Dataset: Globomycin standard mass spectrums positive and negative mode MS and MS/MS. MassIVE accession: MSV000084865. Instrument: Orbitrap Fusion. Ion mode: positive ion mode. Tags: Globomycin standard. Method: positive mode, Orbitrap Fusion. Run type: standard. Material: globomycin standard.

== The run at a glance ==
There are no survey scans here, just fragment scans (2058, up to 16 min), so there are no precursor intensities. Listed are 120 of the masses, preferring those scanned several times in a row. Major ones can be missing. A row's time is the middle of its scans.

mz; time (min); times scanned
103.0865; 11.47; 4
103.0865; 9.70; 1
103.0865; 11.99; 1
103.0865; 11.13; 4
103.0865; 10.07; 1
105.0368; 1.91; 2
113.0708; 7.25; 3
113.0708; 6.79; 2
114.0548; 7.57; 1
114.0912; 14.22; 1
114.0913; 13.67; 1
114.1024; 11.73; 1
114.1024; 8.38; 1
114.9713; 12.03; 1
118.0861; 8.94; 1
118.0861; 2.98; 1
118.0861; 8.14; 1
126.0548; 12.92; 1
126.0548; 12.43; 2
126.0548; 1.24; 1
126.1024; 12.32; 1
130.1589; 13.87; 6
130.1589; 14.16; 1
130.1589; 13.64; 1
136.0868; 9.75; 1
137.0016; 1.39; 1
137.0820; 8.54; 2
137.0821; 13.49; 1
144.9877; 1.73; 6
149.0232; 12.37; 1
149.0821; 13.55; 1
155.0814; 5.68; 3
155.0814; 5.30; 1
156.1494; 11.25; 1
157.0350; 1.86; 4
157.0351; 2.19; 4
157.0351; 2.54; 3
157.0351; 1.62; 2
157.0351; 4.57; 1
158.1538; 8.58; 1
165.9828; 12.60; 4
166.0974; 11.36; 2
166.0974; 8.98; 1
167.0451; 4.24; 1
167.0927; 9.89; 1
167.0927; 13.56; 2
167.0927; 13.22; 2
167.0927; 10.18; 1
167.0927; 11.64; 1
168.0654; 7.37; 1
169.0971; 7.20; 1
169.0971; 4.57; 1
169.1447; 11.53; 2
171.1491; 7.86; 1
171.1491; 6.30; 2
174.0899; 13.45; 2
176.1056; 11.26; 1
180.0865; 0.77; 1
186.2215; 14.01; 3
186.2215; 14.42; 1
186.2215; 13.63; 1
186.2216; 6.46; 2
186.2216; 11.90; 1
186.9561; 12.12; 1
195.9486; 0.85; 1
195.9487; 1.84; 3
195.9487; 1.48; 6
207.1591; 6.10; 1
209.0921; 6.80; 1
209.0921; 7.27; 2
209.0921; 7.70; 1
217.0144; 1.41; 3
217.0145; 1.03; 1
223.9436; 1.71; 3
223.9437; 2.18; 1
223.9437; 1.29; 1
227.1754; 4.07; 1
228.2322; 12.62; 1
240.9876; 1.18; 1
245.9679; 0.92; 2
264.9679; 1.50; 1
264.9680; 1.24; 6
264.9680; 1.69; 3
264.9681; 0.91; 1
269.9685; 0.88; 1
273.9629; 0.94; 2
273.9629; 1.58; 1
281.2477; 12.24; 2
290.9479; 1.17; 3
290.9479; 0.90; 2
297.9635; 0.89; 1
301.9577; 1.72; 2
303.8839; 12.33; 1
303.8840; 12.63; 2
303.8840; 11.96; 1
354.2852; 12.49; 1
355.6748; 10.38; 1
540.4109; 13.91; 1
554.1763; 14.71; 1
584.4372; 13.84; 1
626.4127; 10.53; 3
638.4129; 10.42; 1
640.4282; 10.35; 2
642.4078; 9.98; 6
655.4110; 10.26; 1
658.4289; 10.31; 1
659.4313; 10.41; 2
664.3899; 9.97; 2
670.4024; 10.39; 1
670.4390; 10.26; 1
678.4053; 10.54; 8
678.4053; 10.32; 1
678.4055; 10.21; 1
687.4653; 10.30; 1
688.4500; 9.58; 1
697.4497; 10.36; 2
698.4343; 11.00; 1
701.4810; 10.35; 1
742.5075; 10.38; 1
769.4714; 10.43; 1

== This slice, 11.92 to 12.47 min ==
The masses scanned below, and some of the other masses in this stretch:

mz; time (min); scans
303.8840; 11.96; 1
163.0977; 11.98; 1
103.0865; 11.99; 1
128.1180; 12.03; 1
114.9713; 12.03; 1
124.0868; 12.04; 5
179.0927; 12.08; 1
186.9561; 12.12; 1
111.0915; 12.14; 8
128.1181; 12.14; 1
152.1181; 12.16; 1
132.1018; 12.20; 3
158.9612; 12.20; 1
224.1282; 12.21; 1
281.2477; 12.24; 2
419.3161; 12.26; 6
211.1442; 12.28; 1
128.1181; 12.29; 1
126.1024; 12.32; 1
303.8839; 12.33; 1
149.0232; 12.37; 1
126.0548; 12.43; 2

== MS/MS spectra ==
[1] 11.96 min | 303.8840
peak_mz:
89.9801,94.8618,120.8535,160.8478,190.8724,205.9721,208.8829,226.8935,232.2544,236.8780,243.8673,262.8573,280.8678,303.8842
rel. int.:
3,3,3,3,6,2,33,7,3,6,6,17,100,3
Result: Reads as inorganic or metal-containing ion. Confidence 0.65.

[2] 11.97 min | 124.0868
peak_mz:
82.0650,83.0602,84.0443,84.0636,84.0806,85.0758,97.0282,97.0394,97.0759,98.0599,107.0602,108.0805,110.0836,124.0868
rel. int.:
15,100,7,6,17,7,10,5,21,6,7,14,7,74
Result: Composition C6H10N3+; not identified further. Confidence 1.00.
Assigned peaks: 124.0868 = precursor | 107.0602 = C6H7N2+ | 97.0759 = C5H9N2+ | 85.0758 = C4H9N2+ | 84.0806 = C5H10N+ | 83.0602 = C4H7N2+ | 82.0650 = C5H8N+

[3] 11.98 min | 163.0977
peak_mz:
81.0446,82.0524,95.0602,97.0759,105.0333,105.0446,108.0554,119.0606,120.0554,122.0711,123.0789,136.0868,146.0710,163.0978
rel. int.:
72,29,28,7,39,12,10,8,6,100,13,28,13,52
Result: Composition C8H11N4+; not identified further. Confidence 1.00.
Assigned peaks: 163.0978 = precursor | 146.0710 = C8H8N3+ | 136.0868 = C7H10N3+ | 123.0789 = C6H9N3+• | 122.0711 = C6H8N3+ | 120.0554 = C6H6N3+ | 119.0606 = C7H7N2+ | 108.0554 = C5H6N3+ | 105.0446 = C6H5N2+ | 97.0759 = C5H9N2+ | 95.0602 = C5H7N2+ | 81.0446 = C4H5N2+

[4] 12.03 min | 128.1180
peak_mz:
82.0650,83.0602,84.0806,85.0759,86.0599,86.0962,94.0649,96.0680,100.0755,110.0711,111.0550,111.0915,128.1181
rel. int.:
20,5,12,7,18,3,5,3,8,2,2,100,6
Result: C6H14N3+; most likely C6H13N3 as [M+H]+. No structure assigned. Confidence 0.91.
Assigned peaks: 128.1181 = precursor | 111.0915 = C6H11N2+ | 85.0759 = C4H9N2+ | 84.0806 = C5H10N+ | 83.0602 = C4H7N2+ | 82.0650 = C5H8N+

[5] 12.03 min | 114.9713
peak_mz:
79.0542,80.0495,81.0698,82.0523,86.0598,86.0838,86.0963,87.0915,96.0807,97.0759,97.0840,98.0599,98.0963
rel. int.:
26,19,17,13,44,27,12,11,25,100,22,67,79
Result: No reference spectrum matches. Formula: undetermined.

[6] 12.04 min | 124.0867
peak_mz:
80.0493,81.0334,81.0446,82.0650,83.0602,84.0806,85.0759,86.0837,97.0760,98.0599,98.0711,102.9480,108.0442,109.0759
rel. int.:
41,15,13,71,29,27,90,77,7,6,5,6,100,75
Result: Composition C6H10N3+; not identified further. Confidence 0.91.
Assigned peaks: 98.0711 = C4H8N3+ | 97.0760 = C5H9N2+ | 85.0759 = C4H9N2+ | 84.0806 = C5H10N+ | 83.0602 = C4H7N2+ | 82.0650 = C5H8N+ | 81.0446 = C4H5N2+ | 80.0493 = C5H6N+

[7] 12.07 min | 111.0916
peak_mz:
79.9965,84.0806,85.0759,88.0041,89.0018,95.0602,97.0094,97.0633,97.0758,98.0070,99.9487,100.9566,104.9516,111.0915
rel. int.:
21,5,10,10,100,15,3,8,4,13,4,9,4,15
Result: Tentative composition C6H11N2+. Much of the strong signal is not assigned to this ion.

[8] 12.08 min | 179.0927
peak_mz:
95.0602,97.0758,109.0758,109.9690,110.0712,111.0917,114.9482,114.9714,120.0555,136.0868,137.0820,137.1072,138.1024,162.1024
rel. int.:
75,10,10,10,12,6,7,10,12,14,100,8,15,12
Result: C8H11N4O+; most likely C8H10N4O as [M+H]+. No structure assigned. Confidence 0.81.
Assigned peaks: 137.0820 = C6H9N4+ | 136.0868 = C7H10N3+ | 120.0555 = C6H6N3+ | 111.0917 = C6H11N2+ | 110.0712 = C5H8N3+ | 109.0758 = C6H9N2+ | 97.0758 = C5H9N2+ | 95.0602 = C5H7N2+

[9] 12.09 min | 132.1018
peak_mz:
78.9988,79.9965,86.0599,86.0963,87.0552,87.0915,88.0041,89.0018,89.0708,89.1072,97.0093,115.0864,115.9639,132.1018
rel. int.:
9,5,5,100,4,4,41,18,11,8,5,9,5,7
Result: C6H14NO2+; most likely C6H13NO2 as [M+H]+. No structure assigned. Confidence 0.96. Class: Carboxylic acids and derivatives.
Possible structures for C6H13NO2 [M+H]+ (probability): Leucine, CC(C)CC(N)C(=O)O (0.06) | Isoleucine, CCC(C)C(N)C(=O)O (0.06) | Norleucine, CCCCC(N)C(=O)O (0.04) | not listed (0.84)
Assigned peaks: 132.1018 = precursor | 86.0963 = C5H12N+ | 86.0599 = C4H8NO+

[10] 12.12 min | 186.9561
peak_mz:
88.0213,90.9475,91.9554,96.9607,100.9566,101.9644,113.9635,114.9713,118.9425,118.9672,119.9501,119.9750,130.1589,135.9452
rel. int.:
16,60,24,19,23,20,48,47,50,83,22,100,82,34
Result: Reads as inorganic or metal-containing ion. Confidence 0.65.

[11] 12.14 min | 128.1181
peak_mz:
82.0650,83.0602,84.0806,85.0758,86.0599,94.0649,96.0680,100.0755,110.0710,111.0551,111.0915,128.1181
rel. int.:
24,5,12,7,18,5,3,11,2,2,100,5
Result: C6H14N3+; most likely C6H13N3 as [M+H]+. No structure assigned. Confidence 0.91.
Assigned peaks: 128.1181 = precursor | 111.0915 = C6H11N2+ | 85.0758 = C4H9N2+ | 84.0806 = C5H10N+ | 83.0602 = C4H7N2+ | 82.0650 = C5H8N+

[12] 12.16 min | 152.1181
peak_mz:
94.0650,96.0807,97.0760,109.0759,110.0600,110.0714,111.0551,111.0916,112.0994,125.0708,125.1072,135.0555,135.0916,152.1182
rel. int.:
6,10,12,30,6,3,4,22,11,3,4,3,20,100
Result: Composition C8H14N3+; not identified further. Confidence 0.99.
Assigned peaks: 152.1182 = precursor | 135.0916 = C8H11N2+ | 125.1072 = C7H13N2+ | 111.0916 = C6H11N2+ | 110.0714 = C5H8N3+ | 109.0759 = C6H9N2+ | 97.0760 = C5H9N2+ | 96.0807 = C6H10N+ | 94.0650 = C6H8N+

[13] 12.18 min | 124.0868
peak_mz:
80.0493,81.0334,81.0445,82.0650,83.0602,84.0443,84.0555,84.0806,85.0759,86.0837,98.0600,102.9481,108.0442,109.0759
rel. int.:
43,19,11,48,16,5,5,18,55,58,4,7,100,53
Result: Composition C6H10N3+; not identified further.

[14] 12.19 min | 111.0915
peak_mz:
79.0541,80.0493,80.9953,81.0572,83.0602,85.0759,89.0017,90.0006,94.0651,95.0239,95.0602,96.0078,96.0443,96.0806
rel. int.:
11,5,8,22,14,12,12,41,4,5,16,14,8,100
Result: Composition C6H11N2+; not identified further.

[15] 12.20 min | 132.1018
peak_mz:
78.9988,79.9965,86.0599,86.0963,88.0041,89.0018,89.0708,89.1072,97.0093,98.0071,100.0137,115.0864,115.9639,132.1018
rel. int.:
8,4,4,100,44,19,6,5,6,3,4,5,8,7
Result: C6H14NO2+; most likely C6H13NO2 as [M+H]+. No structure assigned. Confidence 0.97.
Possible structures for C6H13NO2 [M+H]+ (probability): Leucine, CC(C)CC(N)C(=O)O (0.06) | Isoleucine, CCC(C)C(N)C(=O)O (0.06) | Norleucine, CCCCC(N)C(=O)O (0.04) | not listed (0.84)
Assigned peaks: 132.1018 = precursor | 86.0963 = C5H12N+ | 86.0599 = C4H8NO+

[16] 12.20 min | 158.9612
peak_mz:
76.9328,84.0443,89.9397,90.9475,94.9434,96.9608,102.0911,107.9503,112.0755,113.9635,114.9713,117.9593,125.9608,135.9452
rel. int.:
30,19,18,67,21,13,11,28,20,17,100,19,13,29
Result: Reads as iron adduct ion (FeC3H5NO3+). Confidence 0.96.

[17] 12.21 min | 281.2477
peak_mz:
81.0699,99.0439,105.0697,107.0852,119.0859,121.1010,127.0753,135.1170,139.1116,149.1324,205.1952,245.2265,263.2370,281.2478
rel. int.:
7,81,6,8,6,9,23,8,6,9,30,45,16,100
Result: Composition C18H33O2+; not identified further. Confidence 0.97.
Assigned peaks: 281.2478 = precursor | 263.2370 = C18H31O+ | 245.2265 = C18H29+ | 205.1952 = C15H25+ | 149.1324 = C11H17+ | 139.1116 = C9H15O+ | 135.1170 = C10H15+ | 127.0753 = C7H11O2+ | 121.1010 = C9H13+ | 119.0859 = C9H11+ | 107.0852 = C8H11+ | 105.0697 = C8H9+ | 99.0439 = C5H7O2+ | 81.0699 = C6H9+

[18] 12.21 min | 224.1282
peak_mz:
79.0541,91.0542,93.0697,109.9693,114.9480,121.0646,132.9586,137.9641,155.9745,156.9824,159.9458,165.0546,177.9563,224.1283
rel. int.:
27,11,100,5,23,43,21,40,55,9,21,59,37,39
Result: Tentative composition C12H18NO3+. Confidence 0.82.
Assigned peaks: 224.1283 = precursor | 165.0546 = C9H9O3+ | 121.0646 = C8H9O+ | 93.0697 = C7H9+ | 91.0542 = C7H7+ | 79.0541 = C6H7+

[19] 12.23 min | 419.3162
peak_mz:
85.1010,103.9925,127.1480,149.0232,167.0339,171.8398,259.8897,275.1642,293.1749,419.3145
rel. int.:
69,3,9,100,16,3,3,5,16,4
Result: Likely Diisononyl phthalate, CC(C)CCCCCCOC(=O)c1ccccc1C(=O)OCCCCCCC(C)C or a close isomer (C26H42O4, [M+H]+). Confidence 0.85. Class: Benzene and substituted derivatives.
Possible structures for C26H42O4 [M+H]+ (probability): Diisononyl phthalate, CC(C)CCCCCCOC(=O)c1ccccc1C(=O)OCCCCCCC(C)C (0.37) | Bis(3,5,5-trimethylhexyl) phthalate, CC(CCOC(=O)c1ccccc1C(=O)OCCC(C)CC(C)(C)C)CC(C)(C)C (0.08) | not listed (0.55)
Assigned peaks: 419.3145 = precursor | 293.1749 = C17H25O4+ | 275.1642 = C17H23O3+ | 167.0339 = C8H7O4+ | 149.0232 = C8H5O3+ | 127.1480 = C9H19+ | 85.1010 = C6H13+

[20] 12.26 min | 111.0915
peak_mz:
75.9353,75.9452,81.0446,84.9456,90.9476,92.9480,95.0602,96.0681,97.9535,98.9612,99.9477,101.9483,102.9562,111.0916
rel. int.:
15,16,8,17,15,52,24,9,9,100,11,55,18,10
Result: Tentative composition C6H11N2+. Much of the strong signal is not assigned to this ion.

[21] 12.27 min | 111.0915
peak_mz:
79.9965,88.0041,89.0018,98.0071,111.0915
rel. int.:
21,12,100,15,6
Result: Composition C6H11N2+; not identified further. A better scan would help confirm this. Much of the strong signal is not assigned to this ion.

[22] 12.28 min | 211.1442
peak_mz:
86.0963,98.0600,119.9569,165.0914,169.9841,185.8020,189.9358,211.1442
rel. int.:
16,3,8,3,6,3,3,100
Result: C11H19N2O2+; most likely C11H18N2O2 as [M+H]+. No structure assigned. Confidence 0.78.
Assigned peaks: 211.1442 = precursor | 165.0914 = C10H13O2+ | 98.0600 = C5H8NO+ | 86.0963 = C5H12N+

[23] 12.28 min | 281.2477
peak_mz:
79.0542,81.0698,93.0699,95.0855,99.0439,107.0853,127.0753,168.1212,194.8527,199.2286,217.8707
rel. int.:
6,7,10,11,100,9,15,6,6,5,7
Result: Composition C18H33O2+; not identified further. Confidence 0.99.
Assigned peaks: 127.0753 = C7H11O2+ | 107.0853 = C8H11+ | 99.0439 = C5H7O2+ | 95.0855 = C7H11+ | 93.0699 = C7H9+ | 81.0698 = C6H9+ | 79.0542 = C6H7+

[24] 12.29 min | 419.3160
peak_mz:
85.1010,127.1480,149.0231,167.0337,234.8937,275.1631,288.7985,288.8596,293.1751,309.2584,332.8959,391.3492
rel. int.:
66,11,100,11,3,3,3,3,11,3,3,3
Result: Composition C26H43O4+; not identified further. Confidence 0.99.
Assigned peaks: 293.1751 = C17H25O4+ | 167.0337 = C8H7O4+ | 149.0231 = C8H5O3+ | 127.1480 = C9H19+ | 85.1010 = C6H13+

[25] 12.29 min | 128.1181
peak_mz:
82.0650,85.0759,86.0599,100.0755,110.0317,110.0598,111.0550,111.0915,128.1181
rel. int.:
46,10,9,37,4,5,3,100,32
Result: C6H14N3+; most likely C6H13N3 as [M+H]+. No structure assigned. Confidence 0.89.
Assigned peaks: 128.1181 = precursor | 111.0915 = C6H11N2+ | 85.0759 = C4H9N2+ | 82.0650 = C5H8N+

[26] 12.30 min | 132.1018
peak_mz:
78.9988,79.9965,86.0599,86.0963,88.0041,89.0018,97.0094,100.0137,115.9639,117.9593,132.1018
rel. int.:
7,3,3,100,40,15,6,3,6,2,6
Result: C6H14NO2+; most likely C6H13NO2 as [M+H]+. No structure assigned. Confidence 0.98. Class: Carboxylic acids and derivatives.
Possible structures for C6H13NO2 [M+H]+ (probability): Leucine, CC(C)CC(N)C(=O)O (0.07) | Isoleucine, CCC(C)C(N)C(=O)O (0.06) | Norleucine, CCCCC(N)C(=O)O (0.04) | not listed (0.83)
Assigned peaks: 132.1018 = precursor | 86.0963 = C5H12N+

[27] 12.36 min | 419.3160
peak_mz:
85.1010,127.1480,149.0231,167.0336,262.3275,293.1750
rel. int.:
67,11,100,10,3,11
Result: C26H43O4+; most likely C26H42O4 as [M+H]+. No structure assigned. Confidence 0.99.
Assigned peaks: 293.1750 = C17H25O4+ | 167.0336 = C8H7O4+ | 149.0231 = C8H5O3+ | 127.1480 = C9H19+ | 85.1010 = C6H13+

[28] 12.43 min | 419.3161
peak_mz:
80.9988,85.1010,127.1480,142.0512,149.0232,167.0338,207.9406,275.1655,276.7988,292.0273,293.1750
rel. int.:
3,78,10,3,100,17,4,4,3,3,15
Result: Likely Diisononyl phthalate, CC(C)CCCCCCOC(=O)c1ccccc1C(=O)OCCCCCCC(C)C or a close isomer (C26H42O4, [M+H]+). Confidence 0.84.
Possible structures for C26H42O4 [M+H]+ (probability): Diisononyl phthalate, CC(C)CCCCCCOC(=O)c1ccccc1C(=O)OCCCCCCC(C)C (0.36) | Bis(3,5,5-trimethylhexyl) phthalate, CC(CCOC(=O)c1ccccc1C(=O)OCCC(C)CC(C)(C)C)CC(C)(C)C (0.08) | not listed (0.56)
Assigned peaks: 293.1750 = C17H25O4+ | 167.0338 = C8H7O4+ | 149.0232 = C8H5O3+ | 127.1480 = C9H19+ | 85.1010 = C6H13+

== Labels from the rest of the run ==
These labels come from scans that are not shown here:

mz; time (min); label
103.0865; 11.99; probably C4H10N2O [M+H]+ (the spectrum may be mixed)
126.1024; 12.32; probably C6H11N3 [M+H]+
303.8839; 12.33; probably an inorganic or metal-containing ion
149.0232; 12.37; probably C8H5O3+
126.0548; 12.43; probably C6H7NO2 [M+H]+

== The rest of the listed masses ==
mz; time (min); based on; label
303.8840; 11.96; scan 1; probably an inorganic or metal-containing ion
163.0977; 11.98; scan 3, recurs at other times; C8H11N4+ (perhaps background, or a peak's tail)
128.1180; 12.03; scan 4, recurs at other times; probably C6H13N3 [M+H]+ (perhaps background, or a peak's tail)
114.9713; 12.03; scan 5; unknown
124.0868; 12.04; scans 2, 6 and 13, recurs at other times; C6H10N3+ (perhaps background, or a peak's tail)
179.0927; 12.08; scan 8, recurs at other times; probably C8H10N4O [M+H]+ (perhaps background, or a peak's tail)
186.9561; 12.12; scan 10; probably an inorganic or metal-containing ion
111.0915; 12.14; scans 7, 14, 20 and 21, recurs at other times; tentatively C6H11N2+ (the spectrum may be mixed) (perhaps background, or a peak's tail)
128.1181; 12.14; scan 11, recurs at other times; probably C6H13N3 [M+H]+ (perhaps background, or a peak's tail)
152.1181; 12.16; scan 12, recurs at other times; C8H14N3+ (perhaps background, or a peak's tail)
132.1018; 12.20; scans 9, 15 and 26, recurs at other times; probably C6H13NO2 [M+H]+ (perhaps background, or a peak's tail)
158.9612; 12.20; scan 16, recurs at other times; probably an iron adduct ion (perhaps background, or a peak's tail)
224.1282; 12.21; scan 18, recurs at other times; tentatively C12H18NO3+ (perhaps background, or a peak's tail)
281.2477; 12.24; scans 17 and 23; C18H33O2+
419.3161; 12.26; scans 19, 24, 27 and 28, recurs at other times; likely Diisononyl phthalate or an isomer, C26H42O4 [M+H]+, usually a lab contaminant (perhaps background, or a peak's tail)
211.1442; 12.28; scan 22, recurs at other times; probably C11H18N2O2 [M+H]+ (perhaps background, or a peak's tail)
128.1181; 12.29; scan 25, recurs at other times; probably C6H13N3 [M+H]+ (perhaps background, or a peak's tail)